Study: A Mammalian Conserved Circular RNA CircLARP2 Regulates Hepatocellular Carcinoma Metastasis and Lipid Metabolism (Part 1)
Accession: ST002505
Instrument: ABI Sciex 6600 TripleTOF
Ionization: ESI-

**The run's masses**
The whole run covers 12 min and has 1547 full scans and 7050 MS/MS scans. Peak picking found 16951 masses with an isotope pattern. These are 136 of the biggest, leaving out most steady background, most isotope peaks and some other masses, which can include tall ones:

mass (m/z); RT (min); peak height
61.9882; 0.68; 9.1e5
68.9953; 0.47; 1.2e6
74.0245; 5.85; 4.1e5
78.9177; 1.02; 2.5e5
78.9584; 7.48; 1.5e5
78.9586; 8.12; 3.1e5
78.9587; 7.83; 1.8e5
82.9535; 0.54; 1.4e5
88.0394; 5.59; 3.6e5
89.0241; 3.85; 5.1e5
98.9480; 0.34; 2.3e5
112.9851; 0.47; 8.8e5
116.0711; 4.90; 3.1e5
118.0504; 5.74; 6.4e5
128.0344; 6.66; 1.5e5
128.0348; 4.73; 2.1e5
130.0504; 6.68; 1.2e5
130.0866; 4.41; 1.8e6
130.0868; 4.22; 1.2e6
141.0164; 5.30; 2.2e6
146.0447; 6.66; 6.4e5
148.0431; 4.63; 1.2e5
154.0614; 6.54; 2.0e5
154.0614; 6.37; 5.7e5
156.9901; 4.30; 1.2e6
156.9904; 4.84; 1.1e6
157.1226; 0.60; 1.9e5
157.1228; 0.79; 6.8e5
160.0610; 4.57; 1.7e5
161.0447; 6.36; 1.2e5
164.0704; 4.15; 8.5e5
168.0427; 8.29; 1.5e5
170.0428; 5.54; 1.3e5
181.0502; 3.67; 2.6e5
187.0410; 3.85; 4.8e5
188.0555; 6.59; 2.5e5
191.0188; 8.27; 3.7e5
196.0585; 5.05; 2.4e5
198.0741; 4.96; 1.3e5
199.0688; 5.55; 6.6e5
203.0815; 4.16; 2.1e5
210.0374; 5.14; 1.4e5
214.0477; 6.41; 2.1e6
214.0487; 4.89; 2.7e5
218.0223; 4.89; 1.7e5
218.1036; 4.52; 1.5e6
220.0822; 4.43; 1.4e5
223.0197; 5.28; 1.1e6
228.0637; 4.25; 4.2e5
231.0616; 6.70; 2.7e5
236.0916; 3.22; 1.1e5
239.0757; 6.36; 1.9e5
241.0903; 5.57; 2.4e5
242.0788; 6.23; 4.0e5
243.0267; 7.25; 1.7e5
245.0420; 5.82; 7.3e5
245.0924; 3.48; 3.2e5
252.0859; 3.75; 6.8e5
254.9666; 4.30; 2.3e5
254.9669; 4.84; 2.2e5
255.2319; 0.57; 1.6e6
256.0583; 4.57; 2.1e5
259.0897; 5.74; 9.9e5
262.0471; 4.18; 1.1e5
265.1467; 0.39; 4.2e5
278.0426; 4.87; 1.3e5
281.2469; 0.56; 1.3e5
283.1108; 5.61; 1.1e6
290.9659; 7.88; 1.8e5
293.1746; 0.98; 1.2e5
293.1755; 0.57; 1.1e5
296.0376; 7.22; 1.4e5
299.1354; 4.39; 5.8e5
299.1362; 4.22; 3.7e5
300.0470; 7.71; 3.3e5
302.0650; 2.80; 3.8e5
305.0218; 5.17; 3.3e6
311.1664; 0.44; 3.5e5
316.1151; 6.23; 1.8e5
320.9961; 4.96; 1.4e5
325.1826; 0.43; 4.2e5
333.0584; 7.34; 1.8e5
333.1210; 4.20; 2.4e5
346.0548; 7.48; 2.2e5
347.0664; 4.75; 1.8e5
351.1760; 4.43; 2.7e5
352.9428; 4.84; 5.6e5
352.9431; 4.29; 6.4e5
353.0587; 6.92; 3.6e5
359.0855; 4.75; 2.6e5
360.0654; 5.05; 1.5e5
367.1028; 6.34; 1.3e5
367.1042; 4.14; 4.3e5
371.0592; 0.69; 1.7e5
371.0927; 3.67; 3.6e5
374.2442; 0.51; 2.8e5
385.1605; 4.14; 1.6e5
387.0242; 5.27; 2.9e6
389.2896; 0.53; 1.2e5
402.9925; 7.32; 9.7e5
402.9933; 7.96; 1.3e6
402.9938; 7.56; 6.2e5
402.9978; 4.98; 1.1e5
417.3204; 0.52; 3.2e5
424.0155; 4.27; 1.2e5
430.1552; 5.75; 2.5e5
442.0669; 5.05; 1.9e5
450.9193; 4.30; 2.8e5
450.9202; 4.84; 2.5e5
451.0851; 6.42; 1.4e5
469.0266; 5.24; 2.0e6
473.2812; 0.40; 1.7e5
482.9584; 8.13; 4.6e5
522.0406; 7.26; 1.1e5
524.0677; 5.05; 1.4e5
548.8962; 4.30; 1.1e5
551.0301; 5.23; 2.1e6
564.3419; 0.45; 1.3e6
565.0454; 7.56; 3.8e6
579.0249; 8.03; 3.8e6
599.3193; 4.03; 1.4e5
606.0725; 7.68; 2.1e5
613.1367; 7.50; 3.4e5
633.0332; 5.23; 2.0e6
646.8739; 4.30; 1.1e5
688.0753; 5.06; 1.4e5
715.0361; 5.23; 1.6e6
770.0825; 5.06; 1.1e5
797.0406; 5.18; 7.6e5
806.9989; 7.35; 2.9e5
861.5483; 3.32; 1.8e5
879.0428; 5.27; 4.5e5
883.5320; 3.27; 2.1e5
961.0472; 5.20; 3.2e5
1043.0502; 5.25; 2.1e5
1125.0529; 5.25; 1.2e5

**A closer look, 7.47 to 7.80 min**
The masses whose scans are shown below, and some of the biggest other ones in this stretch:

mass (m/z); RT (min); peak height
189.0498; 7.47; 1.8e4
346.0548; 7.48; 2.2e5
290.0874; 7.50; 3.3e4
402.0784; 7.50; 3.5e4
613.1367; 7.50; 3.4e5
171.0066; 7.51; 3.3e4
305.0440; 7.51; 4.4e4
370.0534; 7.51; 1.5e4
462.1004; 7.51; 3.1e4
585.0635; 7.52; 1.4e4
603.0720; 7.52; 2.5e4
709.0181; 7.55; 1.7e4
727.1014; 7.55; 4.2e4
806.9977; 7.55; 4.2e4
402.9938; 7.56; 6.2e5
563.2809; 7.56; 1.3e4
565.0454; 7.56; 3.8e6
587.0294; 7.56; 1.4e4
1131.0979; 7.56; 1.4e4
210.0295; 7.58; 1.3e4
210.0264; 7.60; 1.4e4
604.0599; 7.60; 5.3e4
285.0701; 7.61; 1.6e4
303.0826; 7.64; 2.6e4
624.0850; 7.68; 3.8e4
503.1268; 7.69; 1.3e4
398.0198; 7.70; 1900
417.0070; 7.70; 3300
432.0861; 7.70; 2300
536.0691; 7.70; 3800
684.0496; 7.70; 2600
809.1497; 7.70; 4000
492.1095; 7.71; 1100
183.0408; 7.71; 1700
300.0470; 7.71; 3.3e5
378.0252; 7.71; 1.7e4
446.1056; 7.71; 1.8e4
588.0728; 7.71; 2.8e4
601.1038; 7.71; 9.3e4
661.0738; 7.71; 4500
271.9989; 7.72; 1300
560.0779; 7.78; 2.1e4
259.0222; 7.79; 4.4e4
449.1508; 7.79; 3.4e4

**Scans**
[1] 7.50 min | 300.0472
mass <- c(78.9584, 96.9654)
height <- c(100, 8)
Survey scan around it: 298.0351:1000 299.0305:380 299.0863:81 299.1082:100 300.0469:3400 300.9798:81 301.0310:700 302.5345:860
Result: [M-H]- of C8H16NO9P; best candidate, uncertain: N-Acetyl-D-Glucosamine 6-Phosphate, CC(=O)NC1C(O)OC(COP(=O)(O)O)C(O)C1O. Estimated probability 0.59.
Ranked candidates for C8H16NO9P [M-H]-: N-Acetyl-D-Glucosamine 6-Phosphate, CC(=O)NC1C(O)OC(COP(=O)(O)O)C(O)C1O 0.59 | CC(=O)NC(C=O)C(O)C(O)C(O)COP(=O)(O)O 0.07 | none of these 0.34

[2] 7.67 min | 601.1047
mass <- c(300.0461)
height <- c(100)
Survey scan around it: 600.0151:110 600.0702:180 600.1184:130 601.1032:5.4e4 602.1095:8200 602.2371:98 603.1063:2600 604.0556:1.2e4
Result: Elutes with scan 1, and the two masses fit one molecule, C8H16NO9P, as [M-H]- there and [2M-H]- here. So this ion is probably C16H31N2O18P2-.

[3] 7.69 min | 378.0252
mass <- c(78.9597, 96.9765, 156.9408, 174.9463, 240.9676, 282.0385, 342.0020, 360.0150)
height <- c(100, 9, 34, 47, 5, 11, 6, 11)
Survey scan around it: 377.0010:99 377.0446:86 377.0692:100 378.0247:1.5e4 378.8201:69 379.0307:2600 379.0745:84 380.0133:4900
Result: Likely inorganic or metal-containing ion. Estimated probability 0.80.

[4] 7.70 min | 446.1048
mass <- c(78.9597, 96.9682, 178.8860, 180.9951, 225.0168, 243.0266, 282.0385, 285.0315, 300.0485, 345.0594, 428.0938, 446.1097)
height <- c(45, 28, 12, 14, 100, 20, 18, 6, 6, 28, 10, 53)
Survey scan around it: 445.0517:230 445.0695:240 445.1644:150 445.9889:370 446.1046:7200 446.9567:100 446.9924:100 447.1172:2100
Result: Likely formula C14H26NO13P ([M-H]-, ion C14H25NO13P-). Estimated probability 0.96.

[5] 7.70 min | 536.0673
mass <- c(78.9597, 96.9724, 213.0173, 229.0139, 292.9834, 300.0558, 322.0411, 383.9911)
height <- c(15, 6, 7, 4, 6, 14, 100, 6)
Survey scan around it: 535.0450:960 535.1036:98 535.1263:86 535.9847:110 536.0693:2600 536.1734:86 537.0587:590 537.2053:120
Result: Likely formula C14H25N3O15P2 ([M-H]-, ion C14H24N3O15P2-). A better scan would help confirm this. Estimated probability 0.88.
Ranked candidates for C14H25N3O15P2 [M-H]-: Cytidine diphosphate ribitol, N=c1ccn(C2OC(COP(=O)(O)OP(=O)(O)OCC(O)C(O)C(O)CO)C(O)C2O)c(O)n1 0.22 | none of these 0.78

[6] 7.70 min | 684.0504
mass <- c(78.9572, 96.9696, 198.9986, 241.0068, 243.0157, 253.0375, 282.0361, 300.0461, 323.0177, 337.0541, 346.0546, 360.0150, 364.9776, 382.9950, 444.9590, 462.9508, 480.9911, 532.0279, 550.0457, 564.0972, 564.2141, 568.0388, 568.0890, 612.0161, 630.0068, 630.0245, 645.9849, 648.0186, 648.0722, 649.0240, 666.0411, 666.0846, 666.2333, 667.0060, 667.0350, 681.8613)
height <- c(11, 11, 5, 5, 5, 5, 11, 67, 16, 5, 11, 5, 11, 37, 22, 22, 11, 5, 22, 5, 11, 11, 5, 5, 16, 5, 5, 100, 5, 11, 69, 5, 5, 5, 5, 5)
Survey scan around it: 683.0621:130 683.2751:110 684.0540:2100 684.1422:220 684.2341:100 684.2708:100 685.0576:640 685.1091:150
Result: Level 4: C20H24ClFNO22-.

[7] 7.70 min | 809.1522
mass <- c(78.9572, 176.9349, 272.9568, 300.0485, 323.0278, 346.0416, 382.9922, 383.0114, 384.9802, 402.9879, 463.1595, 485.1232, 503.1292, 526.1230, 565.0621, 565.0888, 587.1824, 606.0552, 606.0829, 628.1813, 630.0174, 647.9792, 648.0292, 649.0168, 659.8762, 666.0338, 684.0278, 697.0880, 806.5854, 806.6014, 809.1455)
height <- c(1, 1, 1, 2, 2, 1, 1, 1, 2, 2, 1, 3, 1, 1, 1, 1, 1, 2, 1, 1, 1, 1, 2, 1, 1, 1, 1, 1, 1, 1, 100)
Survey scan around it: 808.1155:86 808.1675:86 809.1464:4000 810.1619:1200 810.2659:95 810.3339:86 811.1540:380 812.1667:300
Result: Ion formula probably C25H39N4O22P2-. Estimated probability 0.58.
Ranked candidates: CC(=O)NC1C(OC2C(O)C(CO)OC(OP(=O)(O)OP(=O)(O)OCC3OC(n4ccc(=O)[nH]c4=O)C(O)C3O)C2NC(C)=O)OC(CO)C(O)C1O as [M-H]- 0.38 | CC(=O)NC1C(OC2C(CO)OC(OP(=O)(O)OP(=O)(O)OCC3OC(n4ccc(=O)[nH]c4=O)C(O)C3O)C(NC(C)=O)C2O)OC(CO)C(O)C1O as [M-H]- 0.09 | UDP-N-acetylmuramoyl-alanine, CC(=O)NC1C(OP(=O)(O)OP(=O)(O)OCC2OC(n3ccc(=O)[nH]c3=O)C(O)C2O)OC(CO)C(O)C1OC(C)C(=O)NC(C)C(=O)O as [M+CH3COO]- 0.06 | none of these 0.47

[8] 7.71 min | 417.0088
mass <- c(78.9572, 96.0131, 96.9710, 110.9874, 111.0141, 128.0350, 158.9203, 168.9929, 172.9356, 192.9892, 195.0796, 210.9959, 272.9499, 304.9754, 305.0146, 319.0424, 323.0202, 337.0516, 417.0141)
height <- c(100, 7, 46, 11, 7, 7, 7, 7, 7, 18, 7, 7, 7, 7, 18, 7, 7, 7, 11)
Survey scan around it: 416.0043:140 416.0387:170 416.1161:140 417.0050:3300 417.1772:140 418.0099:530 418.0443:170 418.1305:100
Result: Ion formula C10H15N2O12P2-; adduct and structure open. A better scan would help confirm this.

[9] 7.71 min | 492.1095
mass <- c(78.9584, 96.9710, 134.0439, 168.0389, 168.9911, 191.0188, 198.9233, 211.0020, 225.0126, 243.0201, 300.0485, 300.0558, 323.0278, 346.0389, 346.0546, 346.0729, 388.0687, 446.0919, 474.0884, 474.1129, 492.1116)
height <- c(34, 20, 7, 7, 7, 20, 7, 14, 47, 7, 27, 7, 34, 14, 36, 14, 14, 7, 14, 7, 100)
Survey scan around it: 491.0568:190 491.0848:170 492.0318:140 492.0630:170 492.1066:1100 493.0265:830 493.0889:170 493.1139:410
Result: Ion formula probably C15H27NO15P-. This ion alone may not settle the call. Estimated probability 0.79.

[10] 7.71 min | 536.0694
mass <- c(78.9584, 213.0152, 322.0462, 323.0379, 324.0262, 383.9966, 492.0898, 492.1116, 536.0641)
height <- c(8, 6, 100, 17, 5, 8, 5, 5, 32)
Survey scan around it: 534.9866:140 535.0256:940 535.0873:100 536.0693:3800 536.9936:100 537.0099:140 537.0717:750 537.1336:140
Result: Likely formula C14H25N3O15P2 ([M-H]-, ion C14H24N3O15P2-). Estimated probability 0.90.
Ranked candidates for C14H25N3O15P2 [M-H]-: Cytidine diphosphate ribitol, N=c1ccn(C2OC(COP(=O)(O)OP(=O)(O)OCC(O)C(O)C(O)CO)C(O)C2O)c(O)n1 0.27 | none of these 0.73

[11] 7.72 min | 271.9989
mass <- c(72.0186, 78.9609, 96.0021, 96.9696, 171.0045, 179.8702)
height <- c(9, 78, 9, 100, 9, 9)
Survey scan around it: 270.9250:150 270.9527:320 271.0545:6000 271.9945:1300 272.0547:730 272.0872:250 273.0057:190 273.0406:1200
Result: Ion formula probably C6H11NO7PS-. Estimated probability 0.56.

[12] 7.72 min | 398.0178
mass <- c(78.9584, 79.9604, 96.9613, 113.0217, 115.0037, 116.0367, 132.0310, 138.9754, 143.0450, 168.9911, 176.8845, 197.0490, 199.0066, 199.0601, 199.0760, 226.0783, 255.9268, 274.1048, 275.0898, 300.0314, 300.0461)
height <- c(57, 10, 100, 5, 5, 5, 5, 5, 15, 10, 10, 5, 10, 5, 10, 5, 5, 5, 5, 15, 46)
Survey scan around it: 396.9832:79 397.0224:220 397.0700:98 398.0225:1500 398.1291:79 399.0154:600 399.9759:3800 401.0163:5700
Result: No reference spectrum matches. No formula scored well. Fragments with one fitting formula: 143.0450 C5H7N2O3-, 115.0037 C4H3O4-.

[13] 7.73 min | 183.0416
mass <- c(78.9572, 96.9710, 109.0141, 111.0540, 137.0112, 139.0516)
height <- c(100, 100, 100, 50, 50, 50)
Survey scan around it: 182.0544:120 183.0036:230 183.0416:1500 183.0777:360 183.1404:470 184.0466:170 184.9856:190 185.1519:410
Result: Ion formula probably C7H7N2O4-. A better scan would help confirm this. Much of the strong signal is not assigned to this ion.

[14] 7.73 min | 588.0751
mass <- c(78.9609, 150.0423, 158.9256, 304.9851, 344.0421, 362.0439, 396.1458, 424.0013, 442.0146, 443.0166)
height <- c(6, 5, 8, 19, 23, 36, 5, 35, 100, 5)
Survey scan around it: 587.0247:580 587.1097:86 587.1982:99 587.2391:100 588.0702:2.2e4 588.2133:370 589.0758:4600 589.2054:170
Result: Likely GDP-L-fucose, CC1OC(OP(=O)(O)OP(=O)(O)OCC2OC(n3cnc4c(=O)[nH]c(N)nc43)C(O)C2O)C(O)C(O)C1O or a close isomer (C16H25N5O15P2, [M-H]-).

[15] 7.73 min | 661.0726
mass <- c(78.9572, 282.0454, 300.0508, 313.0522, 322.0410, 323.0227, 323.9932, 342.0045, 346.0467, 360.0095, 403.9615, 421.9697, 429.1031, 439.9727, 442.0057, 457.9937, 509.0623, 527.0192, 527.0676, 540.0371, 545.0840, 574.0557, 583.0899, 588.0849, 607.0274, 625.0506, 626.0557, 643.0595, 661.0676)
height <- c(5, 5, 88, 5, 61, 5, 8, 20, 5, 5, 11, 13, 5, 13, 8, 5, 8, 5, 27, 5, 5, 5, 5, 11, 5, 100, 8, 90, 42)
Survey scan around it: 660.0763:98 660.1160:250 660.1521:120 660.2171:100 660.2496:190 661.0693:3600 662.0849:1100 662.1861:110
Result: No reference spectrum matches. No formula scored well. Mass differences fit H2O to 643.0595, 2 H2O to 625.0506.

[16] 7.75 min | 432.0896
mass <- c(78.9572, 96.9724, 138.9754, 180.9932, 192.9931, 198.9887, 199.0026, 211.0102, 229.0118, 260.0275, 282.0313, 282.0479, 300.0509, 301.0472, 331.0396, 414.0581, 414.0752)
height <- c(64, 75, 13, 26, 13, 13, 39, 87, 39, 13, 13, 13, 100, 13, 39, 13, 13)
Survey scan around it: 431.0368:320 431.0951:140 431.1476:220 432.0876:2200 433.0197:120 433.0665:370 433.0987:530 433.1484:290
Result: Likely formula C13H24NO13P ([M-H]-, ion C13H23NO13P-). A better scan would help confirm this. Estimated probability 0.90.

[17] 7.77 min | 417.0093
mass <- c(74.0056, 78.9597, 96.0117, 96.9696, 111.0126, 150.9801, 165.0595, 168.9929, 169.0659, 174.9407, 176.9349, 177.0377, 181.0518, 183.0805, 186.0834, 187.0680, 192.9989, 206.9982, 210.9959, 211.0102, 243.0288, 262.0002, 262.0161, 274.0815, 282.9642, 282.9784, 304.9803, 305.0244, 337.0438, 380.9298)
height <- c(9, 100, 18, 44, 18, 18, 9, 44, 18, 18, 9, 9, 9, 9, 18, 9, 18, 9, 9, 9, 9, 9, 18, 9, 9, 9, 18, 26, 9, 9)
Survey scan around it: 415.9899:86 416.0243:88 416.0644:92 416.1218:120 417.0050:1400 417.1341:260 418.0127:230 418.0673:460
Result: Likely formula C10H16N2O12P2 ([M-H]-, ion C10H15N2O12P2-). A better scan would help confirm this. Estimated probability 0.87.
Ranked candidates for C10H16N2O12P2 [M-H]-: COP(=O)(O)OP(=O)(O)OCC1OC(n2ccc(=O)[nH]c2=O)C(O)C1O 0.23 | COP(=O)(O)OC1C(COP(=O)(O)O)OC(n2ccc(=O)[nH]c2=O)C1O 0.06 | Cc1cn(C2OC(COP(=O)(O)OP(=O)(O)O)C(O)C2O)c(=O)[nH]c1=O 0.04 | CC1(O)C(O)C(COP(=O)(O)OP(=O)(O)O)OC1n1ccc(=O)[nH]c1=O 0.04 | O=c1ccn(C2OC(COP(=O)(O)OP(=O)(O)O)C(CO)C2O)c(=O)[nH]1 0.04 | none of these 0.59

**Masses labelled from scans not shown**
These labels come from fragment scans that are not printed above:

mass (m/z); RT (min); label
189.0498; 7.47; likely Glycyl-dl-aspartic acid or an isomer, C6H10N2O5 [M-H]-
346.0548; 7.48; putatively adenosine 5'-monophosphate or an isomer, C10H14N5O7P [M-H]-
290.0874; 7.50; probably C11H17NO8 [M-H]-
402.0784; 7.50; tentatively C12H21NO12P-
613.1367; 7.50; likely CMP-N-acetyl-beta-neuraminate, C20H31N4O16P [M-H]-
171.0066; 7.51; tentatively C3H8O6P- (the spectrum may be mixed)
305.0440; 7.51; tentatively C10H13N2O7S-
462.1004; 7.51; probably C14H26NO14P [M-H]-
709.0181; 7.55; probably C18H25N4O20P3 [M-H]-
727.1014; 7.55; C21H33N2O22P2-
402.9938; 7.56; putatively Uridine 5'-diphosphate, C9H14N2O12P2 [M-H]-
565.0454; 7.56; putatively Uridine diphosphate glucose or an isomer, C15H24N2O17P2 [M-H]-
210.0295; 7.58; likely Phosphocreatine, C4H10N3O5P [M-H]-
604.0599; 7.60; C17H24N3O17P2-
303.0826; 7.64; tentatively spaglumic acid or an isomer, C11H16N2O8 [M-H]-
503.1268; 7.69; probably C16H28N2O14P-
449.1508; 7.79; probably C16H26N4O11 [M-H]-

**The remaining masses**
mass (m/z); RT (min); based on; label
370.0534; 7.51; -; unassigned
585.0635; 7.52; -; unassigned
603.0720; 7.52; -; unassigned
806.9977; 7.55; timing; probably [2M-H]- of the molecule that gives 402.9938 (putatively Uridine 5'-diphosphate)
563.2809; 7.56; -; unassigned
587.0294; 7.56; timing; probably [M+Na-2H]- of the molecule that gives 565.0454 (putatively Uridine diphosphate glucose or an isomer)
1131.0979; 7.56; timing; probably [2M-H]- of the molecule that gives 565.0454 (putatively Uridine diphosphate glucose or an isomer)
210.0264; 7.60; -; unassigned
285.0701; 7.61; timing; probably [M-H-H2O]- of the molecule that gives 303.0826 (tentatively spaglumic acid or an isomer)
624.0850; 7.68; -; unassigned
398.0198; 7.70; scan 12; unassigned
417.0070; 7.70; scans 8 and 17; probably C10H16N2O12P2 [M-H]-
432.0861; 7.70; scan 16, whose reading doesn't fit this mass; unassigned
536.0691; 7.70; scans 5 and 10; probably C14H25N3O15P2 [M-H]-
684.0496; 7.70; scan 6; C20H24ClFNO22-
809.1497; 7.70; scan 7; tentatively C25H39N4O22P2-
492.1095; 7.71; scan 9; tentatively C15H27NO15P-
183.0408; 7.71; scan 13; tentatively C7H7N2O4- (the spectrum may be mixed)
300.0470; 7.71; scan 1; tentatively N-Acetyl-D-Glucosamine 6-Phosphate, C8H16NO9P [M-H]-
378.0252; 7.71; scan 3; probably an inorganic or metal-containing ion
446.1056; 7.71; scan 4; probably C14H26NO13P [M-H]-
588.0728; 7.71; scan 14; likely GDP-L-fucose or an isomer, C16H25N5O15P2 [M-H]-
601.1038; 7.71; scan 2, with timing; probably [2M-H]- of the molecule that gives 300.0470 (tentatively N-Acetyl-D-Glucosamine 6-Phosphate)
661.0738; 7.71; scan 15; unassigned
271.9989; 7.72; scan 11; tentatively C6H11NO7PS-
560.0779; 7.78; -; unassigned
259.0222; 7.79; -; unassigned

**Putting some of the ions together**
- At 7.56 min, 3 masses probably come from one molecule, putatively Uridine diphosphate glucose or an isomer (C15H24N2O17P2): 565.0454 [M-H]-, 587.0294 [M+Na-2H]- and 1131.0979 [2M-H]-.
- At 7.56 min, 2 masses probably come from one molecule, putatively Uridine 5'-diphosphate (C9H14N2O12P2): 402.9938 [M-H]- and 806.9977 [2M-H]-.
- At 7.64 min, 2 masses probably come from one molecule, tentatively spaglumic acid or an isomer (C11H16N2O8): 303.0826 [M-H]- and 285.0701 [M-H-H2O]-.
- At 7.71 min, 2 masses probably come from one molecule, tentatively N-Acetyl-D-Glucosamine 6-Phosphate (C8H16NO9P): 300.0470 [M-H]- and 601.1038 [2M-H]-.